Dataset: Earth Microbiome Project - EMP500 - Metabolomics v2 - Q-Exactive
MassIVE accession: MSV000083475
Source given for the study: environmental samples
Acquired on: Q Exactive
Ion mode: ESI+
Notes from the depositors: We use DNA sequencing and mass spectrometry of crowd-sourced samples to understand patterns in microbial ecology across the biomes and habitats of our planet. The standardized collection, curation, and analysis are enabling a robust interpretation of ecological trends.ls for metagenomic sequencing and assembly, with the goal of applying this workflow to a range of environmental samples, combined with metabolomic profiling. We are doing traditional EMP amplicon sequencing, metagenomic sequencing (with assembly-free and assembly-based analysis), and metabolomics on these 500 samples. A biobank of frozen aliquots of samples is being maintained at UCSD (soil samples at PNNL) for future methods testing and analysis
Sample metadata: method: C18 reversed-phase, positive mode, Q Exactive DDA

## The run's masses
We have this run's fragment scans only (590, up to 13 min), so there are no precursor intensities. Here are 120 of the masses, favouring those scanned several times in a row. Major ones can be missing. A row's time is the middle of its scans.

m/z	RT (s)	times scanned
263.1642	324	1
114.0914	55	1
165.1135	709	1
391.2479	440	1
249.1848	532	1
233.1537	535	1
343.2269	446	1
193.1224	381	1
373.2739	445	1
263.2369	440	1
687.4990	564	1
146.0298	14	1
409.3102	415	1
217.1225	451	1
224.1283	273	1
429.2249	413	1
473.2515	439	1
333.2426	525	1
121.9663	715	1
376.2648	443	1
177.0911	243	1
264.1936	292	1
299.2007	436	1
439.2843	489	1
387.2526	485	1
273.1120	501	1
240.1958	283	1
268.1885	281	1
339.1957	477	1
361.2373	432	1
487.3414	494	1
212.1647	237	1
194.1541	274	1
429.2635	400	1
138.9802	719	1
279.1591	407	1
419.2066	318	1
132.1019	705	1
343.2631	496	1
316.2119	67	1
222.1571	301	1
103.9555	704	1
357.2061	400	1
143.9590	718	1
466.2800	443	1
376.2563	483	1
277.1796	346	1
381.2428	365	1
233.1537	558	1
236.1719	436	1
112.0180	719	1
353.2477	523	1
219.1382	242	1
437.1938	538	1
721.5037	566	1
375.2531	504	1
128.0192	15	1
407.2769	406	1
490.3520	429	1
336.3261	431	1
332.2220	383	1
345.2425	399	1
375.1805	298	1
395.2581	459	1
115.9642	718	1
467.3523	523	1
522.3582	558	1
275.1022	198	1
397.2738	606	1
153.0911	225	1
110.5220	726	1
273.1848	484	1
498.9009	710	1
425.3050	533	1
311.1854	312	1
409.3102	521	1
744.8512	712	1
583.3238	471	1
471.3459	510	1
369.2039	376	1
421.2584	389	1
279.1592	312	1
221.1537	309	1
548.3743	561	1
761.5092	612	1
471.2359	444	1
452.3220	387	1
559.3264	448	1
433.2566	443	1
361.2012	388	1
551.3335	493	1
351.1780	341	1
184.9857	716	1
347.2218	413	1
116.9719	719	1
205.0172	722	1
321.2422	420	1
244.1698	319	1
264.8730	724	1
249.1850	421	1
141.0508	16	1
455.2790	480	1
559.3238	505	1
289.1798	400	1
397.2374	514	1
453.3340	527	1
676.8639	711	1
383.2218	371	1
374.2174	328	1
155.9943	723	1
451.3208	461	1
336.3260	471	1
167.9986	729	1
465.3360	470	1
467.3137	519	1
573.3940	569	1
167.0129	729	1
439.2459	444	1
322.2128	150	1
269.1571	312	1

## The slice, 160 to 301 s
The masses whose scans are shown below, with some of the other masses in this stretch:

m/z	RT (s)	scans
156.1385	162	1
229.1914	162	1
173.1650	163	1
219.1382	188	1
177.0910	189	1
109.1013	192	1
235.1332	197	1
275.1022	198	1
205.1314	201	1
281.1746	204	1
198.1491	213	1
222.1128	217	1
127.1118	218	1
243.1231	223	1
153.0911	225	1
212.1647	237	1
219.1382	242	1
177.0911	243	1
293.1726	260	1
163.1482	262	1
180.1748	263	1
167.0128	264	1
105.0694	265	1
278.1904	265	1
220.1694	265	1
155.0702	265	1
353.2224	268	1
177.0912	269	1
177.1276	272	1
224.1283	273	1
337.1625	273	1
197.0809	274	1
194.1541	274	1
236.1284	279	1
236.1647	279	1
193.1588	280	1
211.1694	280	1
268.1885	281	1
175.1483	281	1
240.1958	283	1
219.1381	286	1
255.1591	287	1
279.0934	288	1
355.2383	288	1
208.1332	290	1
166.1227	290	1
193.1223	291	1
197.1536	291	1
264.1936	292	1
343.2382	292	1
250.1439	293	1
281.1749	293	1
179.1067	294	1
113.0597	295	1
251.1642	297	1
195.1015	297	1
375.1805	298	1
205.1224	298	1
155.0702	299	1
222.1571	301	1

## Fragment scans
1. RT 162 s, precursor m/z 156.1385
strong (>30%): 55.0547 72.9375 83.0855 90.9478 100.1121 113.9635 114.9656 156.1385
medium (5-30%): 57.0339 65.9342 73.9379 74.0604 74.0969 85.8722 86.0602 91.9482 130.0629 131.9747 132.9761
Ion formula C9H18NO+; adduct and structure open. Possibly formed in the source.

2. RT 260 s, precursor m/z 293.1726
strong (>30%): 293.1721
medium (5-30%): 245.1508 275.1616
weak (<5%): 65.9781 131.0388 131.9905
Ion formula C15H26NaO4+; adduct and structure open. (p = 0.96).
Peak assignments: 245.1508 C14H22NaO2+; 275.1616 C15H24NaO3+; 293.1721 C15H26NaO4+ precursor

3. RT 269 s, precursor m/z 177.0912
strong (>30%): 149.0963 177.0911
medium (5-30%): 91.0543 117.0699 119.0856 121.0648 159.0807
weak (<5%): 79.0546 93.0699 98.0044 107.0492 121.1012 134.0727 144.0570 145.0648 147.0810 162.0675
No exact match. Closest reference: 4-Phenyl-3-buten-2-one, CC(=O)C=Cc1ccccc1 ([M+H]+ 147.0804), shifted by +30.0106 (+CH2O). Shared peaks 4, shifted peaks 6. Ion C11H13O2+, neutral C11H12O2. The scaffold is a hypothesis.
Peak assignments: 79.0546 C6H7+; 91.0543 C7H7+; 93.0699 C7H9+; 107.0492 C7H7O+; 117.0699 C9H9+; 119.0856 C9H11+; 121.0648 C8H9O+; 145.0648 C10H9O+; 147.0810 C10H11O+; 149.0963 C10H13O+; 159.0807 C11H11O+; 177.0911 C11H13O2+ precursor

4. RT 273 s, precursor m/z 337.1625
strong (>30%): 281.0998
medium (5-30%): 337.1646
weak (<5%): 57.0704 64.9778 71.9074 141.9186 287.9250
Likely formula C16H26O6 ([M+Na]+, ion C16H26NaO6+). A better scan would help confirm this. (p = 0.72).
Peak assignments: 281.0998 C12H18NaO6+; 337.1646 C16H26NaO6+ precursor

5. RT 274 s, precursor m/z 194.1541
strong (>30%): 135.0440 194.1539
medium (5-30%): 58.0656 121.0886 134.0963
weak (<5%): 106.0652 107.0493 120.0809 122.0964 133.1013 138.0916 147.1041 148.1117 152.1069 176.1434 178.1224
Tentative composition C12H20NO+.

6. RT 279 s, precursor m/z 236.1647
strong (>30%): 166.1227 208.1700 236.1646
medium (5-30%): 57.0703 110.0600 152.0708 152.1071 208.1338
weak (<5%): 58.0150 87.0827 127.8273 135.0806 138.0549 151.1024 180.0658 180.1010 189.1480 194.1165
Likely formula C14H21NO2 ([M+H]+, ion C14H22NO2+). (p = 0.71).
Peak assignments: 57.0703 C4H9+; 110.0600 C6H8NO+; 135.0806 C9H11O+; 138.0549 C7H8NO2+; 152.0708 C8H10NO2+; 152.1071 C9H14NO+; 166.1227 C10H16NO+; 180.1010 C10H14NO2+; 208.1338 C12H18NO2+; 208.1700 C13H22NO+; 236.1646 C14H22NO2+ precursor

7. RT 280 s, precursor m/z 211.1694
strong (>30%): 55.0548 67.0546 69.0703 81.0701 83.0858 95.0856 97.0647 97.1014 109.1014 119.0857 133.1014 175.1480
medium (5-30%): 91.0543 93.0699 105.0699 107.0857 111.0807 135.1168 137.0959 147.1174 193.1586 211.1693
Probably FA 13:1;O, C13H24O3, as [M+H-H2O]+. (p = 0.74).
Peak assignments: 55.0548 C4H7+; 67.0546 C5H7+; 69.0703 C5H9+; 81.0701 C6H9+; 83.0858 C6H11+; 91.0543 C7H7+; 93.0699 C7H9+; 95.0856 C7H11+; 97.0647 C6H9O+; 97.1014 C7H13+; 105.0699 C8H9+; 107.0857 C8H11+; 109.1014 C8H13+; 111.0807 C7H11O+; 133.1014 C10H13+; 135.1168 C10H15+; 137.0959 C9H13O+; 147.1174 C11H15+; 175.1480 C13H19+; 193.1586 C13H21O+; 211.1693 C13H23O2+ precursor

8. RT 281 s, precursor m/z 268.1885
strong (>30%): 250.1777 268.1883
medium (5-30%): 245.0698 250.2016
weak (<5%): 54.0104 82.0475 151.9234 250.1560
Tentative composition C13H27NNaO3+. A better scan would help confirm this. (p = 0.86).
Peak assignments: 250.1777 C13H25NNaO2+; 268.1883 C13H27NNaO3+ precursor

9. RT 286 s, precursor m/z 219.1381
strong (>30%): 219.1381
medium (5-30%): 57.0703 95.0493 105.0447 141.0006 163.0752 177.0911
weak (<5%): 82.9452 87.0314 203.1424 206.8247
Likely formula C14H18O2 ([M+H]+, ion C14H19O2+). A better scan would help confirm this. (p = 0.76).
Peak assignments: 57.0703 C4H9+; 95.0493 C6H7O+; 163.0752 C10H11O2+; 177.0911 C11H13O2+; 219.1381 C14H19O2+ precursor
Ranked candidates for C14H18O2 [M+H]+: 2'-methylspiro[3,4-dihydrochromene-2,1'-cyclopentane]-4-ol, CC1CCCC12CC(O)c1ccccc1O2 8%; spiro[3,4-dihydrochromene-2,1'-cyclohexane]-4-ol, OC1CC2(CCCCC2)Oc2ccccc21 4%; 3'-methylspiro[3,4-dihydrochromene-2,1'-cyclopentane]-4-ol, CC1CCC2(C1)CC(O)c1ccccc1O2 4%; not listed 84%

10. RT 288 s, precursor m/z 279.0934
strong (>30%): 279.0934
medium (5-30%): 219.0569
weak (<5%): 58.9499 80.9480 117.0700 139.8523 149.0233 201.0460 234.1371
Tentative composition C18H16OP+.

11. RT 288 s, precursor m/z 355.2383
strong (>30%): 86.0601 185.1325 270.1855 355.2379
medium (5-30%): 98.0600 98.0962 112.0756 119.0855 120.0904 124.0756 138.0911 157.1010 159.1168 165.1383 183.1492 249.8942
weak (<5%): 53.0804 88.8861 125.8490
Tentative composition C22H31N2O2+. (p = 0.82).
Peak assignments: 86.0601 C4H8NO+; 98.0600 C5H8NO+; 98.0962 C6H12N+; 112.0756 C6H10NO+; 119.0855 C9H11+; 124.0756 C7H10NO+; 138.0911 C8H12NO+; 157.1010 C12H13+; 159.1168 C12H15+; 165.1383 C10H17N2+; 183.1492 C10H19N2O+; 185.1325 C14H17+; 270.1855 C18H24NO+; 355.2379 C22H31N2O2+ precursor

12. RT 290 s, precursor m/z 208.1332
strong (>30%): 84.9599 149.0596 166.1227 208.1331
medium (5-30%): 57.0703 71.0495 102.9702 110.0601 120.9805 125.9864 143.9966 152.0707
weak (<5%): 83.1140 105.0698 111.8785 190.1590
Tentative composition C12H18NO2+. (p = 0.75).
Peak assignments: 57.0703 C4H9+; 71.0495 C4H7O+; 110.0601 C6H8NO+; 149.0596 C9H9O2+; 152.0707 C8H10NO2+; 166.1227 C10H16NO+; 208.1331 C12H18NO2+ precursor

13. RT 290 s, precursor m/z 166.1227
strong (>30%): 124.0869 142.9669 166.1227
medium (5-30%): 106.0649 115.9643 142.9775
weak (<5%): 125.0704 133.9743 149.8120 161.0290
Tentative composition C10H16NO+.

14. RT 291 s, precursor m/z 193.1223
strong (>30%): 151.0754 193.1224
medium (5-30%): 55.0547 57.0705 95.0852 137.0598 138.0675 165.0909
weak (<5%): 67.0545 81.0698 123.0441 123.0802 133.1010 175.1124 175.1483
Ion formula C12H17O2+; adduct and structure open. (p = 1.00).
Peak assignments: 55.0547 C4H7+; 57.0705 C4H9+; 95.0852 C7H11+; 137.0598 C8H9O2+; 138.0675 C8H10O2+•; 151.0754 C9H11O2+; 165.0909 C10H13O2+; 193.1224 C12H17O2+ precursor

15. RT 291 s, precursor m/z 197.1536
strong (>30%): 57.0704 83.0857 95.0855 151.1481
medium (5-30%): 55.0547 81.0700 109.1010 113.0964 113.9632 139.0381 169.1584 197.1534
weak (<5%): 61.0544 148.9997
Ion formula C12H21O2+; adduct and structure open. (p = 1.00).
Peak assignments: 55.0547 C4H7+; 57.0704 C4H9+; 81.0700 C6H9+; 83.0857 C6H11+; 95.0855 C7H11+; 109.1010 C8H13+; 113.0964 C7H13O+; 151.1481 C11H19+; 169.1584 C11H21O+; 197.1534 C12H21O2+ precursor

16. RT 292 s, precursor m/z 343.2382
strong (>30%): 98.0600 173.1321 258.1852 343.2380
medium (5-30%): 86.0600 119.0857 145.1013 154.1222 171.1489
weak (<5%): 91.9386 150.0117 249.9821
Tentative composition C21H31N2O2+. A better scan would help confirm this. (p = 0.71).
Peak assignments: 86.0600 C4H8NO+; 98.0600 C5H8NO+; 119.0857 C9H11+; 145.1013 C11H13+; 154.1222 C9H16NO+; 171.1489 C9H19N2O+; 173.1321 C13H17+; 258.1852 C17H24NO+; 343.2380 C21H31N2O2+ precursor

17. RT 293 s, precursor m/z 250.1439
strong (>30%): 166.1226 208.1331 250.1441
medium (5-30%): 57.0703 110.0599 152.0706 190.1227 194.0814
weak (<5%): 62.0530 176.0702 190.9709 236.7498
Ion formula C14H20NO3+; adduct and structure open. (p = 1.00).
Peak assignments: 57.0703 C4H9+; 110.0599 C6H8NO+; 152.0706 C8H10NO2+; 166.1226 C10H16NO+; 176.0702 C10H10NO2+; 190.1227 C12H16NO+; 194.0814 C10H12NO3+; 208.1331 C12H18NO2+; 250.1441 C14H20NO3+ precursor

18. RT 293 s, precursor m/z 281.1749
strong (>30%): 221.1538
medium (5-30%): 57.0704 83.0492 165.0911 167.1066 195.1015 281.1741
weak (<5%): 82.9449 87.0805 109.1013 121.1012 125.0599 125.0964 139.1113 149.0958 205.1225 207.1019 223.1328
Likely formula C16H24O4 ([M+H]+, ion C16H25O4+). (p = 0.82).
Peak assignments: 57.0704 C4H9+; 83.0492 C5H7O+; 109.1013 C8H13+; 165.0911 C10H13O2+; 167.1066 C10H15O2+; 195.1015 C11H15O3+; 205.1225 C13H17O2+; 207.1019 C12H15O3+; 221.1538 C14H21O2+; 281.1741 C16H25O4+ precursor

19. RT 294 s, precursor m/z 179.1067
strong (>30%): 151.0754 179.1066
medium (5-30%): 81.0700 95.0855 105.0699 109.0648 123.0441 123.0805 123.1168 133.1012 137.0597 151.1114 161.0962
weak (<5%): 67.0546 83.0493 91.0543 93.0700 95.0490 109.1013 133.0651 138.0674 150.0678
Ion formula C11H15O2+; adduct and structure open. (p = 1.00).
Peak assignments: 81.0700 C6H9+; 83.0493 C5H7O+; 91.0543 C7H7+; 95.0855 C7H11+; 105.0699 C8H9+; 109.0648 C7H9O+; 123.0441 C7H7O2+; 123.0805 C8H11O+; 123.1168 C9H15+; 133.1012 C10H13+; 137.0597 C8H9O2+; 151.0754 C9H11O2+; 151.1114 C10H15O+; 161.0962 C11H13O+; 179.1066 C11H15O2+ precursor

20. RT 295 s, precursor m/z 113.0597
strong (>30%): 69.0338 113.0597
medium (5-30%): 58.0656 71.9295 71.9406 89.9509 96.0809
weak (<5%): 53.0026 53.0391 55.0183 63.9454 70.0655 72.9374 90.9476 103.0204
Ion formula C6H9O2+; adduct and structure open. (p = 1.00).
Peak assignments: 69.0338 C4H5O+; 113.0597 C6H9O2+ precursor
Ranked candidates for C6H10O3 [M+H-H2O]+: (Hydroxyethyl)methacrylate, C=C(C)C(=O)OCCO 45%; not listed 55%

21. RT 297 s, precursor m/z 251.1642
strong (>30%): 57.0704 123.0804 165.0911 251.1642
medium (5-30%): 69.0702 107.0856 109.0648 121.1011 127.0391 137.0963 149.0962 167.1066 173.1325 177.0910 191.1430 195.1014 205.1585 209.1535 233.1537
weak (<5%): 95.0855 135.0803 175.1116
Ion formula C15H23O3+; adduct and structure open. (p = 1.00).
Peak assignments: 57.0704 C4H9+; 69.0702 C5H9+; 95.0855 C7H11+; 107.0856 C8H11+; 109.0648 C7H9O+; 121.1011 C9H13+; 123.0804 C8H11O+; 127.0391 C6H7O3+; 135.0803 C9H11O+; 137.0963 C9H13O+; 149.0962 C10H13O+; 165.0911 C10H13O2+; 167.1066 C10H15O2+; 173.1325 C13H17+; 175.1116 C12H15O+; 177.0910 C11H13O2+; 191.1430 C13H19O+; 195.1014 C11H15O3+; 205.1585 C14H21O+; 209.1535 C13H21O2+; 233.1537 C15H21O2+; 251.1642 C15H23O3+ precursor

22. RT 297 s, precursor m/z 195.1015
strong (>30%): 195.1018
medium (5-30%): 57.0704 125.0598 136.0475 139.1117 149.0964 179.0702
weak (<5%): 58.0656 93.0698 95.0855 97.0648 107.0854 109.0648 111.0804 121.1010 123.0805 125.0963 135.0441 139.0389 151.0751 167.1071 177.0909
Ion formula C11H15O3+; adduct and structure open. (p = 1.00).
Peak assignments: 57.0704 C4H9+; 93.0698 C7H9+; 95.0855 C7H11+; 97.0648 C6H9O+; 107.0854 C8H11+; 109.0648 C7H9O+; 111.0804 C7H11O+; 121.1010 C9H13+; 123.0805 C8H11O+; 125.0598 C7H9O2+; 125.0963 C8H13O+; 135.0441 C8H7O2+; 139.0389 C7H7O3+; 139.1117 C9H15O+; 149.0964 C10H13O+; 151.0751 C9H11O2+; 167.1071 C10H15O2+; 177.0909 C11H13O2+; 179.0702 C10H11O3+; 195.1018 C11H15O3+ precursor

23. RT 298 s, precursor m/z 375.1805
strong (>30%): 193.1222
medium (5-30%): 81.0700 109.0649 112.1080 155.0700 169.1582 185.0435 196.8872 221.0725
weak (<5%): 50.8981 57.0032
Tentative composition C21H27O6+. (p = 0.65).
Peak assignments: 81.0700 C6H9+; 109.0649 C7H9O+; 155.0700 C8H11O3+; 169.1582 C11H21O+; 185.0435 C8H9O5+; 193.1222 C12H17O2+

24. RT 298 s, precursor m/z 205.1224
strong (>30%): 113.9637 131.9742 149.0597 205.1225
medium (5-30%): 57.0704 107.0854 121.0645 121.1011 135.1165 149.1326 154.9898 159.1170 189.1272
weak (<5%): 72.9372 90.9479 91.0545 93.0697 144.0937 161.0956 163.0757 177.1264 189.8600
Likely formula C13H16O2 ([M+H]+, ion C13H17O2+). (p = 0.72).
Peak assignments: 57.0704 C4H9+; 91.0545 C7H7+; 93.0697 C7H9+; 107.0854 C8H11+; 121.0645 C8H9O+; 121.1011 C9H13+; 135.1165 C10H15+; 149.0597 C9H9O2+; 149.1326 C11H17+; 159.1170 C12H15+; 161.0956 C11H13O+; 177.1264 C12H17O+; 205.1225 C13H17O2+ precursor

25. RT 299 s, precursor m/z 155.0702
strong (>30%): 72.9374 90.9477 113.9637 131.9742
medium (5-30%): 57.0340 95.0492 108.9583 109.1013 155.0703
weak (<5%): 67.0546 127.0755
Ion formula C8H11O3+; adduct and structure open. Much of the strong signal is not assigned to this ion.

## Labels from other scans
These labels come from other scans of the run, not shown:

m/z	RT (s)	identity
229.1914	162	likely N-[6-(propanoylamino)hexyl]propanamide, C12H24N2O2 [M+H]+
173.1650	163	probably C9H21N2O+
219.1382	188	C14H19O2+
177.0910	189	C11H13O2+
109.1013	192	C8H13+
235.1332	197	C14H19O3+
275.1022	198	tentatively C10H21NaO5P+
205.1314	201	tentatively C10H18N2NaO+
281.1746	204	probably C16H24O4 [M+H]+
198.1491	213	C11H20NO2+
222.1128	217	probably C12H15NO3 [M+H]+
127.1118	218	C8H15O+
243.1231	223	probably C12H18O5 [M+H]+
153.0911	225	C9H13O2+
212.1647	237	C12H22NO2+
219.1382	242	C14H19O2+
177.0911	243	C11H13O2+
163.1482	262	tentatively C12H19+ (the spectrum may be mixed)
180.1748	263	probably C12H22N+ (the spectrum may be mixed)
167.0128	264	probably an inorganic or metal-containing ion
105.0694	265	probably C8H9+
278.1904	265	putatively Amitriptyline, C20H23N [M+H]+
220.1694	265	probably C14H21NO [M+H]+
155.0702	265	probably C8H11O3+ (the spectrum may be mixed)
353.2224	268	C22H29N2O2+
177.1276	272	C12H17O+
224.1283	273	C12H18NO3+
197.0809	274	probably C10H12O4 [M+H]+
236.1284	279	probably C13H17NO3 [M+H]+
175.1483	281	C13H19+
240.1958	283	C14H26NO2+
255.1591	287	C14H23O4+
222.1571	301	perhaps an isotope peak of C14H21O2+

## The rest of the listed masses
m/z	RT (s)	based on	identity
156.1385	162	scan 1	probably C9H18NO+
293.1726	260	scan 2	C15H26NaO4+
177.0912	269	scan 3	probably C11H12O2 [M+H]+
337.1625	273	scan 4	probably C16H26O6 [M+Na]+
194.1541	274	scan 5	tentatively C12H20NO+
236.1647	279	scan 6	probably C14H21NO2 [M+H]+
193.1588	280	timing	probably [M+H-2H2O]+ of the molecule that gives 211.1694 (likely FA 13:1;O)
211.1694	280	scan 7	likely FA 13:1;O, C13H24O3 [M+H-H2O]+
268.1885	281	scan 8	tentatively C13H27NNaO3+
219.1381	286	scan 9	probably C14H18O2 [M+H]+
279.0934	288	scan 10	tentatively C18H16OP+
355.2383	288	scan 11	tentatively C22H31N2O2+
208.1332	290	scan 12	tentatively C12H18NO2+
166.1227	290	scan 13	tentatively C10H16NO+
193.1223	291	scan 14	C12H17O2+
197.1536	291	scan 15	C12H21O2+
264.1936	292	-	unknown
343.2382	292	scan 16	tentatively C21H31N2O2+
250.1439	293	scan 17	C14H20NO3+
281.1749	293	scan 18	probably C16H24O4 [M+H]+
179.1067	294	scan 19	C11H15O2+
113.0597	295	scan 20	C6H9O2+
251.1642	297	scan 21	C15H23O3+
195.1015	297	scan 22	C11H15O3+
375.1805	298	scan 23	tentatively C21H27O6+
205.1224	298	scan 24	probably C13H16O2 [M+H]+
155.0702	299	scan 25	probably C8H11O3+ (the spectrum may be mixed)

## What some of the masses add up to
- At 280 s, 2 masses probably come from one molecule, likely FA 13:1;O (C13H24O3): 211.1694 [M+H-H2O]+ and 193.1588 [M+H-2H2O]+.